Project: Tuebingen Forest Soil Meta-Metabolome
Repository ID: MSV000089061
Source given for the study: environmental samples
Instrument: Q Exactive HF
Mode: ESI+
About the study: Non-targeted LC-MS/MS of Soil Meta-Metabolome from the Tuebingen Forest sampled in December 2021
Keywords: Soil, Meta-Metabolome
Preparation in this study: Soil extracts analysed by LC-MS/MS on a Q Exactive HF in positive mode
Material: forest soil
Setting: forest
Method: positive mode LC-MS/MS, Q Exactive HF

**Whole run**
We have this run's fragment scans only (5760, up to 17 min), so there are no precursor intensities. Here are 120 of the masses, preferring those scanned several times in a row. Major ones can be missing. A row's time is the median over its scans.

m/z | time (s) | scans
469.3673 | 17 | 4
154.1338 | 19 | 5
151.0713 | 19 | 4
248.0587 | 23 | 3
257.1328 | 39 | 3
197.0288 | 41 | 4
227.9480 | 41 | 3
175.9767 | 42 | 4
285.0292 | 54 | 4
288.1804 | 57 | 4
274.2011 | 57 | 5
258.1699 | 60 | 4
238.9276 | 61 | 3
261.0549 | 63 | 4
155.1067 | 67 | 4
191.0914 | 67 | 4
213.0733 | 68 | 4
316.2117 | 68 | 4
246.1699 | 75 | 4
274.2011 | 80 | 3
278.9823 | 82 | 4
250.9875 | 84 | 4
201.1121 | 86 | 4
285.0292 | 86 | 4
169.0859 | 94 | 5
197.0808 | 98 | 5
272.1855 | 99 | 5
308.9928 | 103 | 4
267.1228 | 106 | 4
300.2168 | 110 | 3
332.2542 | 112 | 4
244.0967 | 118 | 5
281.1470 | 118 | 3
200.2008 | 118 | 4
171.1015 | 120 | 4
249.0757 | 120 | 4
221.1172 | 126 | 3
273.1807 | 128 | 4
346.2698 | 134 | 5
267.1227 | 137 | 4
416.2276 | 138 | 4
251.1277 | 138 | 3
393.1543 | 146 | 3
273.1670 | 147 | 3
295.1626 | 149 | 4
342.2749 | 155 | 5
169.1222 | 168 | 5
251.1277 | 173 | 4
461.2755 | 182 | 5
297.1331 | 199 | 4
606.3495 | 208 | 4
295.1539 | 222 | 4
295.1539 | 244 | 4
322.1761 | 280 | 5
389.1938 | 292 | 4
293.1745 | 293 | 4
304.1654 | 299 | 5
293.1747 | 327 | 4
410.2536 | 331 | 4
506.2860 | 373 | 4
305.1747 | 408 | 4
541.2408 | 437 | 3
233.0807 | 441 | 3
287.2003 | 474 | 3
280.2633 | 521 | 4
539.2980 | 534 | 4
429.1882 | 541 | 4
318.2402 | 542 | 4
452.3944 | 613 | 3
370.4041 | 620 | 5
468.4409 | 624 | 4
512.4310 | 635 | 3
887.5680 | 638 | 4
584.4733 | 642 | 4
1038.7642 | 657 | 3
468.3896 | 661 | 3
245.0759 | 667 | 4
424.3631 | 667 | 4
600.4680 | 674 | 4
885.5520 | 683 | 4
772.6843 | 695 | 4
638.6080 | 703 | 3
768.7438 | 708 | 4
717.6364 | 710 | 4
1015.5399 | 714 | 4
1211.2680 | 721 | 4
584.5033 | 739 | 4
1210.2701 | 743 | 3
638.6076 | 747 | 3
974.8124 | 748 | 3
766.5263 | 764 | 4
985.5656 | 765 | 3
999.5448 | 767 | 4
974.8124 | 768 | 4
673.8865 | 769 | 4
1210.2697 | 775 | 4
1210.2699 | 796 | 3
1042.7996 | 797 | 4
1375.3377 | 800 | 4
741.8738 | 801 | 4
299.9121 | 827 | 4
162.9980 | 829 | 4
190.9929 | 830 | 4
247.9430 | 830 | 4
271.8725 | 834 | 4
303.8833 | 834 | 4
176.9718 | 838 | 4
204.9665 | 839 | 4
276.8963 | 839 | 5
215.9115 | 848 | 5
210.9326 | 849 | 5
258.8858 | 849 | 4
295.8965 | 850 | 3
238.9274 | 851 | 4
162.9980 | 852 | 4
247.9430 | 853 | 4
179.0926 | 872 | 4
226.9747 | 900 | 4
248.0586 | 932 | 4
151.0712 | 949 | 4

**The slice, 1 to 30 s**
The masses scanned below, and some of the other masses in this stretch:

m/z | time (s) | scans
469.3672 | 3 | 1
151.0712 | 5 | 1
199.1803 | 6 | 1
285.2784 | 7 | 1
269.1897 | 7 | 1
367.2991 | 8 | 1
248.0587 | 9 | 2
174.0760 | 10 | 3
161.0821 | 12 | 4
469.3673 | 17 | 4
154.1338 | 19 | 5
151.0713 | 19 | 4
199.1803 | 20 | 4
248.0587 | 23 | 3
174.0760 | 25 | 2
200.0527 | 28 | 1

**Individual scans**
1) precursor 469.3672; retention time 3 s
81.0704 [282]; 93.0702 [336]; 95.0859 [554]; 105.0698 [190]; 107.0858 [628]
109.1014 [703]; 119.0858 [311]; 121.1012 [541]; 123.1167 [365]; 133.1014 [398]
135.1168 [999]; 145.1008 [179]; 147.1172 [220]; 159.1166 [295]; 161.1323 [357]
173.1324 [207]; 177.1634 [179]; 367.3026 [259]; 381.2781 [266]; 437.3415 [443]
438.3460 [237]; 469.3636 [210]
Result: The ion is C31H49O3+. Estimated probability 1.00.
Annotated peaks:
469.3636 = C31H49O3+ precursor
437.3415 = C30H45O2+ (CH4O lost)
177.1634 = C13H21+
173.1324 = C13H17+
161.1323 = C12H17+
147.1172 = C11H15+
135.1168 = C10H15+
123.1167 = C9H15+
119.0858 = C9H11+
109.1014 = C8H13+
107.0858 = C8H11+
105.0698 = C8H9+
95.0859 = C7H11+
93.0702 = C7H9+
81.0704 = C6H9+

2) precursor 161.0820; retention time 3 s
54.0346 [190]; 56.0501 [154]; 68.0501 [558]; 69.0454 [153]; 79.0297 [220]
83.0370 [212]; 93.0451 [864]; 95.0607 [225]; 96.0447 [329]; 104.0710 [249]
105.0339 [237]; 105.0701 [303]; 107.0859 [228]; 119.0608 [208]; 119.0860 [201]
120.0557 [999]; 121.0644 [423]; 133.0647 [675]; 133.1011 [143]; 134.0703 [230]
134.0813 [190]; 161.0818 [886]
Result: The ion is C8H9N4+. Estimated probability 0.96.
Annotated peaks:
161.0818 = C8H9N4+ precursor
133.0647 = C7H7N3+•
121.0644 = C6H7N3+•
120.0557 = C6H6N3+ (C2H3N lost)
119.0608 = C7H7N2+ (CH2N2 lost)
95.0607 = C5H7N2+ (C3H2N2 lost)
93.0451 = C5H5N2+ (C3H4N2 lost)
79.0297 = C4H3N2+ (C4H6N2 lost)
69.0454 = C3H5N2+ (C5H4N2 lost)
68.0501 = C4H6N+ (C4H3N3 lost)
56.0501 = C3H6N+ (C5H3N3 lost)
54.0346 = C3H4N+ (C5H5N3 lost)

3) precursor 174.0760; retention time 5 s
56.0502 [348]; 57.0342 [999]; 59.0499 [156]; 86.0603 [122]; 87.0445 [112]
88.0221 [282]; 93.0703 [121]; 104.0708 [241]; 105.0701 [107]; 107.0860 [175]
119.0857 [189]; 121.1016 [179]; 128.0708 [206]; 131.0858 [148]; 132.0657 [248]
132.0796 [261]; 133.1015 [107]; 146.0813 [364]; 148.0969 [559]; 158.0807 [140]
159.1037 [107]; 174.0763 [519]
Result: The ion is C7H12NO4+. Estimated probability 0.98.
Annotated peaks:
174.0763 = C7H12NO4+ precursor
146.0813 = C6H12NO3+ (CO lost)
132.0657 = C5H10NO3+ (C2H2O lost)
128.0708 = C6H10NO2+ (CH2O2 lost)
104.0708 = C4H10NO2+ (C3H2O2 lost)
87.0445 = C4H7O2+ (C3H5NO2 lost)
86.0603 = C4H8NO+ (C3H4O3 lost)
59.0499 = C3H7O+ (C4H5NO3 lost)
57.0342 = C3H5O+ (C4H7NO3 lost)
56.0502 = C3H6N+ (C4H6O4 lost)
Chance of each structure for C7H11NO4 [M+H]+:
12% 2-(2-oxobutanoylamino)propanoic acid, CCC(=O)C(=O)NC(C)C(=O)O
88% other

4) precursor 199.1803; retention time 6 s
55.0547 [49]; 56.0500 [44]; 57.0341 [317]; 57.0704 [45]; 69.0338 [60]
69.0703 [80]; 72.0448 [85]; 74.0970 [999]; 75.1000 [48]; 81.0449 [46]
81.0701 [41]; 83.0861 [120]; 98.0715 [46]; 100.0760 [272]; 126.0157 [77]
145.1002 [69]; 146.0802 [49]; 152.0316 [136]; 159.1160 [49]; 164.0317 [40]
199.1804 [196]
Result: C11H23N2O+; most likely C11H22N2O as [M+H]+. No structure assigned. Estimated probability 0.97. Class: Organic carbonic acids and derivatives.
Annotated peaks:
199.1804 = C11H23N2O+ precursor
100.0760 = C5H10NO+ (C6H13N lost)
83.0861 = C6H11+ (C5H12N2O lost)
81.0701 = C6H9+ (C5H14N2O lost)
81.0449 = C4H5N2+
74.0970 = C4H12N+ (C7H11NO lost)
72.0448 = C3H6NO+ (C8H17N lost)
69.0703 = C5H9+ (C6H14N2O lost)
69.0338 = C4H5O+ (C7H18N2 lost)
57.0704 = C4H9+ (C7H14N2O lost)
57.0341 = C3H5O+ (C8H18N2 lost)
56.0500 = C3H6N+ (C8H17NO lost)
55.0547 = C4H7+ (C7H16N2O lost)
Chance of each structure for C11H22N2O [M+H]+:
20% 3-cyclohexyl-1,1-diethylurea, CCN(CC)C(=O)NC1CCCCC1
80% other

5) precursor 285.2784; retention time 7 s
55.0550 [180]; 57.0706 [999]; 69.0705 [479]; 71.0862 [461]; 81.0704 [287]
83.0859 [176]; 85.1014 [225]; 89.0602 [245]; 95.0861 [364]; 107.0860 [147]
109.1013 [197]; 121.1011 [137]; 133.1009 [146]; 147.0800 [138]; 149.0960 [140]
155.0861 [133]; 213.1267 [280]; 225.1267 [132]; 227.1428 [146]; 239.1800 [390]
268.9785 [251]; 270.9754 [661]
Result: C18H37O2+; most likely C18H36O2 as [M+H]+. No structure assigned. Estimated probability 0.94.
Annotated peaks:
109.1013 = C8H13+
107.0860 = C8H11+
95.0861 = C7H11+
85.1014 = C6H13+
83.0859 = C6H11+
81.0704 = C6H9+
71.0862 = C5H11+
69.0705 = C5H9+
57.0706 = C4H9+
55.0550 = C4H7+

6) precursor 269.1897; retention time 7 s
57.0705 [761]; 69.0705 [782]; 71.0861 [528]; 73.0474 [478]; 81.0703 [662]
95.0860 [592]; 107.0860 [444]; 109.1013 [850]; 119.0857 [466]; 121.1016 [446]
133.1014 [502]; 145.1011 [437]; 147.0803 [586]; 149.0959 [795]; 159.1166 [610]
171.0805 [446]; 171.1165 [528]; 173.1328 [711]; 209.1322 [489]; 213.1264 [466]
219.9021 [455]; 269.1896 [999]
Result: The ion is C19H25O+. May be an in-source fragment. Estimated probability 0.99.
Annotated peaks:
269.1896 = C19H25O+ precursor
209.1322 = C16H17+ (C3H8O lost)
173.1328 = C13H17+ (C6H8O lost)
171.1165 = C13H15+ (C6H10O lost)
171.0805 = C12H11O+ (C7H14 lost)
119.0857 = C9H11+ (C10H14O lost)
109.1013 = C8H13+ (C11H12O lost)
107.0860 = C8H11+ (C11H14O lost)
95.0860 = C7H11+ (C12H14O lost)
81.0703 = C6H9+ (C13H16O lost)
71.0861 = C5H11+ (C14H14O lost)
69.0705 = C5H9+
57.0705 = C4H9+

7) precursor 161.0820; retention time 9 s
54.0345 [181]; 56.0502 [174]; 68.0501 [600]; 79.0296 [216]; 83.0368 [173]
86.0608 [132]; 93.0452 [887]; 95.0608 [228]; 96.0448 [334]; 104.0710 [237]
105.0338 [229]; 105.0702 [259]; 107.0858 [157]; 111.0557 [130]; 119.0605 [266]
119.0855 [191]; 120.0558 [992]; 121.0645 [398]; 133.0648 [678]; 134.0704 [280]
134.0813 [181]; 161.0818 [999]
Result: The ion is C8H9N4+. Estimated probability 0.96.
Annotated peaks:
161.0818 = C8H9N4+ precursor
121.0645 = C6H7N3+•
120.0558 = C6H6N3+ (C2H3N lost)
119.0605 = C7H7N2+ (CH2N2 lost)
95.0608 = C5H7N2+ (C3H2N2 lost)
93.0452 = C5H5N2+ (C3H4N2 lost)
79.0296 = C4H3N2+ (C4H6N2 lost)
68.0501 = C4H6N+ (C4H3N3 lost)
56.0502 = C3H6N+ (C5H3N3 lost)
54.0345 = C3H4N+ (C5H5N3 lost)

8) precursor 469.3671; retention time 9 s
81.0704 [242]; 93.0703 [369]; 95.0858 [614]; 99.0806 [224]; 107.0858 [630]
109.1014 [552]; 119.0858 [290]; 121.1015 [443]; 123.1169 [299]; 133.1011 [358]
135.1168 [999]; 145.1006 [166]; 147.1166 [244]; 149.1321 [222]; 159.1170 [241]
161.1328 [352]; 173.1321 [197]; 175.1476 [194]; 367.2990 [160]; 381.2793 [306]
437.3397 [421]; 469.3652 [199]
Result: The ion is C31H49O3+. Estimated probability 1.00.
Annotated peaks:
469.3652 = C31H49O3+ precursor
381.2793 = C26H37O2+ (C5H12O lost)
175.1476 = C13H19+
173.1321 = C13H17+
161.1328 = C12H17+
149.1321 = C11H17+
147.1166 = C11H15+
135.1168 = C10H15+
123.1169 = C9H15+
119.0858 = C9H11+
109.1014 = C8H13+
107.0858 = C8H11+
99.0806 = C6H11O+
95.0858 = C7H11+
93.0703 = C7H9+
81.0704 = C6H9+

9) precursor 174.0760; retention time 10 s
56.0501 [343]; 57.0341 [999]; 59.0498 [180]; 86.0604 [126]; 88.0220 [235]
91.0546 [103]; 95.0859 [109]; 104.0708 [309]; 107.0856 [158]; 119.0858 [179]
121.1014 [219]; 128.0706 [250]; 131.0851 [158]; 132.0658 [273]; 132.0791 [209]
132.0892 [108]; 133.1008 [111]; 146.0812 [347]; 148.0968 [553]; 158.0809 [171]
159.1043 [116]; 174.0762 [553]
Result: The ion is C7H12NO4+. Estimated probability 0.98.
Annotated peaks:
174.0762 = C7H12NO4+ precursor
146.0812 = C6H12NO3+ (CO lost)
132.0658 = C5H10NO3+ (C2H2O lost)
128.0706 = C6H10NO2+ (CH2O2 lost)
104.0708 = C4H10NO2+ (C3H2O2 lost)
86.0604 = C4H8NO+ (C3H4O3 lost)
59.0498 = C3H7O+ (C4H5NO3 lost)
57.0341 = C3H5O+ (C4H7NO3 lost)
56.0501 = C3H6N+ (C4H6O4 lost)
Chance of each structure for C7H11NO4 [M+H]+:
12% 2-(2-oxobutanoylamino)propanoic acid, CCC(=O)C(=O)NC(C)C(=O)O
88% other

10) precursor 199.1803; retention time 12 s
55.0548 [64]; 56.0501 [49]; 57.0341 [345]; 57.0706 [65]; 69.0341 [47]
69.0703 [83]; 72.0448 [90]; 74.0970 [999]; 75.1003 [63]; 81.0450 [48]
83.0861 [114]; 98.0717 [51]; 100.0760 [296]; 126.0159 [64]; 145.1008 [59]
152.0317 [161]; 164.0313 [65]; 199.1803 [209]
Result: C11H23N2O+; most likely C11H22N2O as [M+H]+. No structure assigned. Estimated probability 0.97. Class: Organic carbonic acids and derivatives.
Annotated peaks:
199.1803 = C11H23N2O+ precursor
100.0760 = C5H10NO+ (C6H13N lost)
83.0861 = C6H11+ (C5H12N2O lost)
81.0450 = C4H5N2+
74.0970 = C4H12N+ (C7H11NO lost)
72.0448 = C3H6NO+ (C8H17N lost)
69.0703 = C5H9+ (C6H14N2O lost)
69.0341 = C4H5O+ (C7H18N2 lost)
57.0706 = C4H9+ (C7H14N2O lost)
57.0341 = C3H5O+ (C8H18N2 lost)
56.0501 = C3H6N+ (C8H17NO lost)
55.0548 = C4H7+ (C7H16N2O lost)
Chance of each structure for C11H22N2O [M+H]+:
20% 3-cyclohexyl-1,1-diethylurea, CCN(CC)C(=O)NC1CCCCC1
80% other

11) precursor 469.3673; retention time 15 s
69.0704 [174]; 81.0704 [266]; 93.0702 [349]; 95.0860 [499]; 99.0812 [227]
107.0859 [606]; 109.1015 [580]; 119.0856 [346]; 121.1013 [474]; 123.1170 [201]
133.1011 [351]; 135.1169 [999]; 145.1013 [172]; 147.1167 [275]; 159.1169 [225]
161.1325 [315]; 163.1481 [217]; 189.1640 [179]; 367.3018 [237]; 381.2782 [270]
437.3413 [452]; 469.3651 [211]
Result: The ion is C31H49O3+. Estimated probability 1.00.
Annotated peaks:
469.3651 = C31H49O3+ precursor
437.3413 = C30H45O2+ (CH4O lost)
189.1640 = C14H21+
163.1481 = C12H19+
161.1325 = C12H17+
147.1167 = C11H15+
135.1169 = C10H15+
123.1170 = C9H15+
119.0856 = C9H11+
109.1015 = C8H13+
107.0859 = C8H11+
99.0812 = C6H11O+
95.0860 = C7H11+
93.0702 = C7H9+
81.0704 = C6H9+
69.0704 = C5H9+

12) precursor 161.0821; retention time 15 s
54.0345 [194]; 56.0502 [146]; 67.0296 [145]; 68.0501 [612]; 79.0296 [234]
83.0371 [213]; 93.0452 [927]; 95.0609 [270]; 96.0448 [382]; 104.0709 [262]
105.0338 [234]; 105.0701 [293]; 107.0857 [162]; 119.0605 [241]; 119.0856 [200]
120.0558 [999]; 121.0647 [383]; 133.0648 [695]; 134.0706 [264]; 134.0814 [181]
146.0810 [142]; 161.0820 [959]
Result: The ion is C8H9N4+. Estimated probability 0.96.
Annotated peaks:
161.0820 = C8H9N4+ precursor
121.0647 = C6H7N3+•
120.0558 = C6H6N3+ (C2H3N lost)
119.0605 = C7H7N2+ (CH2N2 lost)
95.0609 = C5H7N2+ (C3H2N2 lost)
93.0452 = C5H5N2+ (C3H4N2 lost)
79.0296 = C4H3N2+ (C4H6N2 lost)
68.0501 = C4H6N+ (C4H3N3 lost)
67.0296 = C3H3N2+ (C5H6N2 lost)
56.0502 = C3H6N+ (C5H3N3 lost)
54.0345 = C3H4N+ (C5H5N3 lost)

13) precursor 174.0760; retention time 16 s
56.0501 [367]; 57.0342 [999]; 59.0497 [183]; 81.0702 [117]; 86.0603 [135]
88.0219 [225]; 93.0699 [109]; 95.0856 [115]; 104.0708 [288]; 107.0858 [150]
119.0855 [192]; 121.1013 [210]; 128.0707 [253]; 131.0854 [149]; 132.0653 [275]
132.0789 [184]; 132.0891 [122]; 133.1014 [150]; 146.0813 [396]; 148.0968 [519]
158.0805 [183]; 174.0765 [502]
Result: The ion is C7H12NO4+. Estimated probability 0.98.
Annotated peaks:
174.0765 = C7H12NO4+ precursor
146.0813 = C6H12NO3+ (CO lost)
132.0653 = C5H10NO3+ (C2H2O lost)
128.0707 = C6H10NO2+ (CH2O2 lost)
104.0708 = C4H10NO2+ (C3H2O2 lost)
86.0603 = C4H8NO+ (C3H4O3 lost)
81.0702 = C6H9+ (CH3NO4 lost)
59.0497 = C3H7O+ (C4H5NO3 lost)
57.0342 = C3H5O+ (C4H7NO3 lost)
56.0501 = C3H6N+ (C4H6O4 lost)
Chance of each structure for C7H11NO4 [M+H]+:
12% 2-(2-oxobutanoylamino)propanoic acid, CCC(=O)C(=O)NC(C)C(=O)O
88% other

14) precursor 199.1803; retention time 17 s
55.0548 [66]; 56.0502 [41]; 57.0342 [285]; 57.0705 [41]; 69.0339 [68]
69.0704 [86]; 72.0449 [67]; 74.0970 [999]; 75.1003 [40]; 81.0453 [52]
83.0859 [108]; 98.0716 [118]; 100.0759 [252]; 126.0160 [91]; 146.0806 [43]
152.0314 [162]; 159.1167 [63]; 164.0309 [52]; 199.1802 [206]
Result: C11H23N2O+; most likely C11H22N2O as [M+H]+. No structure assigned. Estimated probability 0.97. Class: Organic carbonic acids and derivatives.
Annotated peaks:
199.1802 = C11H23N2O+ precursor
100.0759 = C5H10NO+ (C6H13N lost)
83.0859 = C6H11+ (C5H12N2O lost)
81.0453 = C4H5N2+
74.0970 = C4H12N+ (C7H11NO lost)
72.0449 = C3H6NO+ (C8H17N lost)
69.0704 = C5H9+ (C6H14N2O lost)
69.0339 = C4H5O+ (C7H18N2 lost)
57.0705 = C4H9+ (C7H14N2O lost)
57.0342 = C3H5O+ (C8H18N2 lost)
56.0502 = C3H6N+ (C8H17NO lost)
55.0548 = C4H7+ (C7H16N2O lost)
Chance of each structure for C11H22N2O [M+H]+:
20% 3-cyclohexyl-1,1-diethylurea, CCN(CC)C(=O)NC1CCCCC1
80% other

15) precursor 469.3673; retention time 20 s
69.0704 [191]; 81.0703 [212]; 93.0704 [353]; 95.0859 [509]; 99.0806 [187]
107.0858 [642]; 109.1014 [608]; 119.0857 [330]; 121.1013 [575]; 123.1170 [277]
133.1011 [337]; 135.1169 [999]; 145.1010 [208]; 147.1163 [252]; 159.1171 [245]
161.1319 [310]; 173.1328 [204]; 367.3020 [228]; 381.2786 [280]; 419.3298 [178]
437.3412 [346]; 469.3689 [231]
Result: The ion is C31H49O3+. Estimated probability 1.00.
Annotated peaks:
469.3689 = C31H49O3+ precursor
437.3412 = C30H45O2+ (CH4O lost)
381.2786 = C26H37O2+ (C5H12O lost)
173.1328 = C13H17+
161.1319 = C12H17+
147.1163 = C11H15+
135.1169 = C10H15+
123.1170 = C9H15+
119.0857 = C9H11+
109.1014 = C8H13+
107.0858 = C8H11+
99.0806 = C6H11O+
95.0859 = C7H11+
93.0704 = C7H9+
81.0703 = C6H9+
69.0704 = C5H9+

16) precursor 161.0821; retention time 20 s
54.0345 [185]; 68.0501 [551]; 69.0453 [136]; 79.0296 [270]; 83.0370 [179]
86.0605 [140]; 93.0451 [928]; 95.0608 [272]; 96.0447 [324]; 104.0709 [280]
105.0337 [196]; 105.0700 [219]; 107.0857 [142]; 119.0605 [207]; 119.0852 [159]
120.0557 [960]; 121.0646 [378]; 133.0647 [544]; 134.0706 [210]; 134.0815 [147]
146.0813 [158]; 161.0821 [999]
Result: The ion is C8H9N4+. Estimated probability 0.96.
Annotated peaks:
161.0821 = C8H9N4+ precursor
133.0647 = C7H7N3+•
121.0646 = C6H7N3+•
120.0557 = C6H6N3+ (C2H3N lost)
119.0605 = C7H7N2+ (CH2N2 lost)
95.0608 = C5H7N2+ (C3H2N2 lost)
93.0451 = C5H5N2+ (C3H4N2 lost)
79.0296 = C4H3N2+ (C4H6N2 lost)
69.0453 = C3H5N2+ (C5H4N2 lost)
68.0501 = C4H6N+ (C4H3N3 lost)
54.0345 = C3H4N+ (C5H5N3 lost)

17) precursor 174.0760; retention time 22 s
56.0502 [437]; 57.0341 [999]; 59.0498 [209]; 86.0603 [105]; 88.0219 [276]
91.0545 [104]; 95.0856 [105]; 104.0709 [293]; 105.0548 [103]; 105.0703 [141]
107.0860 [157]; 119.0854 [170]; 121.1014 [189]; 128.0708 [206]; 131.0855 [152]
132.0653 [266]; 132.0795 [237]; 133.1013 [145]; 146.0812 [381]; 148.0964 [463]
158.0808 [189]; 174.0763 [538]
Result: The ion is C7H12NO4+. Estimated probability 0.98.
Annotated peaks:
174.0763 = C7H12NO4+ precursor
146.0812 = C6H12NO3+ (CO lost)
132.0653 = C5H10NO3+ (C2H2O lost)
128.0708 = C6H10NO2+ (CH2O2 lost)
105.0548 = C4H9O3+ (C3H3NO lost)
104.0709 = C4H10NO2+ (C3H2O2 lost)
86.0603 = C4H8NO+ (C3H4O3 lost)
59.0498 = C3H7O+ (C4H5NO3 lost)
57.0341 = C3H5O+ (C4H7NO3 lost)
56.0502 = C3H6N+ (C4H6O4 lost)
Chance of each structure for C7H11NO4 [M+H]+:
12% 2-(2-oxobutanoylamino)propanoic acid, CCC(=O)C(=O)NC(C)C(=O)O
88% other

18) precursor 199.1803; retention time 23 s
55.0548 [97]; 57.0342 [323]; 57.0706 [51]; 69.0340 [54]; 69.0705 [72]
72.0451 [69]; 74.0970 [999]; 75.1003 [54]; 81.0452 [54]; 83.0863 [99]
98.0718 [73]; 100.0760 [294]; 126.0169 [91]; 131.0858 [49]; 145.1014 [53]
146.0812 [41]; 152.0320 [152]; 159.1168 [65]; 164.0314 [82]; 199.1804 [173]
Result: C11H23N2O+; most likely C11H22N2O as [M+H]+. No structure assigned. Estimated probability 0.96. Class: Organic carbonic acids and derivatives.
Annotated peaks:
199.1804 = C11H23N2O+ precursor
100.0760 = C5H10NO+ (C6H13N lost)
83.0863 = C6H11+ (C5H12N2O lost)
81.0452 = C4H5N2+
74.0970 = C4H12N+ (C7H11NO lost)
72.0451 = C3H6NO+ (C8H17N lost)
69.0705 = C5H9+ (C6H14N2O lost)
69.0340 = C4H5O+ (C7H18N2 lost)
57.0706 = C4H9+ (C7H14N2O lost)
57.0342 = C3H5O+ (C8H18N2 lost)
55.0548 = C4H7+ (C7H16N2O lost)
Chance of each structure for C11H22N2O [M+H]+:
19% 3-cyclohexyl-1,1-diethylurea, CCN(CC)C(=O)NC1CCCCC1
81% other

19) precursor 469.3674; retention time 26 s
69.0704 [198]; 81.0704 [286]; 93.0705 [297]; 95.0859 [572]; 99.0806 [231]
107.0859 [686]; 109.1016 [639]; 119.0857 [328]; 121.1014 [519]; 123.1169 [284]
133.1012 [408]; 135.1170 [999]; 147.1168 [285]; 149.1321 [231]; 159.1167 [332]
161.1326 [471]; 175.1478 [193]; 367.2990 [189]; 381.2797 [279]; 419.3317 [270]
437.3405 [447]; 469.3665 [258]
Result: The ion is C31H49O3+. Estimated probability 1.00.
Annotated peaks:
469.3665 = C31H49O3+ precursor
419.3317 = C30H43O+
381.2797 = C26H37O2+ (C5H12O lost)
175.1478 = C13H19+
161.1326 = C12H17+
149.1321 = C11H17+
147.1168 = C11H15+
135.1170 = C10H15+
123.1169 = C9H15+
119.0857 = C9H11+
109.1016 = C8H13+
107.0859 = C8H11+
99.0806 = C6H11O+
95.0859 = C7H11+
93.0705 = C7H9+
81.0704 = C6H9+
69.0704 = C5H9+

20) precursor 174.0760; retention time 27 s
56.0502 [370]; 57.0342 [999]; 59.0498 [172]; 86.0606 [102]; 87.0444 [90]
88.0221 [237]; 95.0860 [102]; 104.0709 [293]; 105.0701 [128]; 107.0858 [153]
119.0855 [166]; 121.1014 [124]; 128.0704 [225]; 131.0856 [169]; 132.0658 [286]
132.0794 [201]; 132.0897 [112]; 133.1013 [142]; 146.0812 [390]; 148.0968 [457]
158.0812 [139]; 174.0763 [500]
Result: The ion is C7H12NO4+. Estimated probability 0.98.
Annotated peaks:
174.0763 = C7H12NO4+ precursor
146.0812 = C6H12NO3+ (CO lost)
132.0658 = C5H10NO3+ (C2H2O lost)
128.0704 = C6H10NO2+ (CH2O2 lost)
104.0709 = C4H10NO2+ (C3H2O2 lost)
87.0444 = C4H7O2+ (C3H5NO2 lost)
86.0606 = C4H8NO+ (C3H4O3 lost)
59.0498 = C3H7O+ (C4H5NO3 lost)
57.0342 = C3H5O+ (C4H7NO3 lost)
56.0502 = C3H6N+ (C4H6O4 lost)
Chance of each structure for C7H11NO4 [M+H]+:
12% 2-(2-oxobutanoylamino)propanoic acid, CCC(=O)C(=O)NC(C)C(=O)O
88% other

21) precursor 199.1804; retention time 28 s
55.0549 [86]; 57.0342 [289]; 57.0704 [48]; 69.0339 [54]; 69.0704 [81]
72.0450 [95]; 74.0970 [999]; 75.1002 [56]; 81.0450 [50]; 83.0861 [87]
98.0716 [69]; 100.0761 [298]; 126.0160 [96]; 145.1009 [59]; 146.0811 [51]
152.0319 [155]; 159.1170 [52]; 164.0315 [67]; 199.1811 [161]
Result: C11H23N2O+; most likely C11H22N2O as [M+H]+. No structure assigned. Estimated probability 0.96. Class: Organic carbonic acids and derivatives.
Annotated peaks:
199.1811 = C11H23N2O+ precursor
100.0761 = C5H10NO+ (C6H13N lost)
83.0861 = C6H11+ (C5H12N2O lost)
81.0450 = C4H5N2+
74.0970 = C4H12N+ (C7H11NO lost)
72.0450 = C3H6NO+ (C8H17N lost)
69.0704 = C5H9+ (C6H14N2O lost)
69.0339 = C4H5O+ (C7H18N2 lost)
57.0704 = C4H9+ (C7H14N2O lost)
57.0342 = C3H5O+ (C8H18N2 lost)
55.0549 = C4H7+ (C7H16N2O lost)
Chance of each structure for C11H22N2O [M+H]+:
19% 3-cyclohexyl-1,1-diethylurea, CCN(CC)C(=O)NC1CCCCC1
81% other

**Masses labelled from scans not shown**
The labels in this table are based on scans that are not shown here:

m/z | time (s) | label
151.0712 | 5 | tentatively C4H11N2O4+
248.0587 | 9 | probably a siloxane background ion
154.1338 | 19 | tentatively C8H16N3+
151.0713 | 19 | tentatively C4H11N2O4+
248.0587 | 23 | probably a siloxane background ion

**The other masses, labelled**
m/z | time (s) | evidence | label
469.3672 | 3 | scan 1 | C31H49O3+
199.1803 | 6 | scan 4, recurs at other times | probably C11H22N2O [M+H]+ (perhaps background, or a peak's tail)
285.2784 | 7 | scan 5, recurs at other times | probably C18H36O2 [M+H]+ (perhaps background, or a peak's tail)
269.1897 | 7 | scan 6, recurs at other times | C19H25O+ (perhaps background, or a peak's tail)
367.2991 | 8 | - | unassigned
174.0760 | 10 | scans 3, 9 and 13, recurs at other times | C7H12NO4+ (perhaps background, or a peak's tail)
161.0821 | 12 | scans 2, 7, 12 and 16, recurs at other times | C8H9N4+ (perhaps background, or a peak's tail)
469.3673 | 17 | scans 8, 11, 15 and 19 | C31H49O3+
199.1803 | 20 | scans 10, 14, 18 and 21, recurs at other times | probably C11H22N2O [M+H]+ (perhaps background, or a peak's tail)
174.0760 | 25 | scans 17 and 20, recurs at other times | C7H12NO4+ (perhaps background, or a peak's tail)
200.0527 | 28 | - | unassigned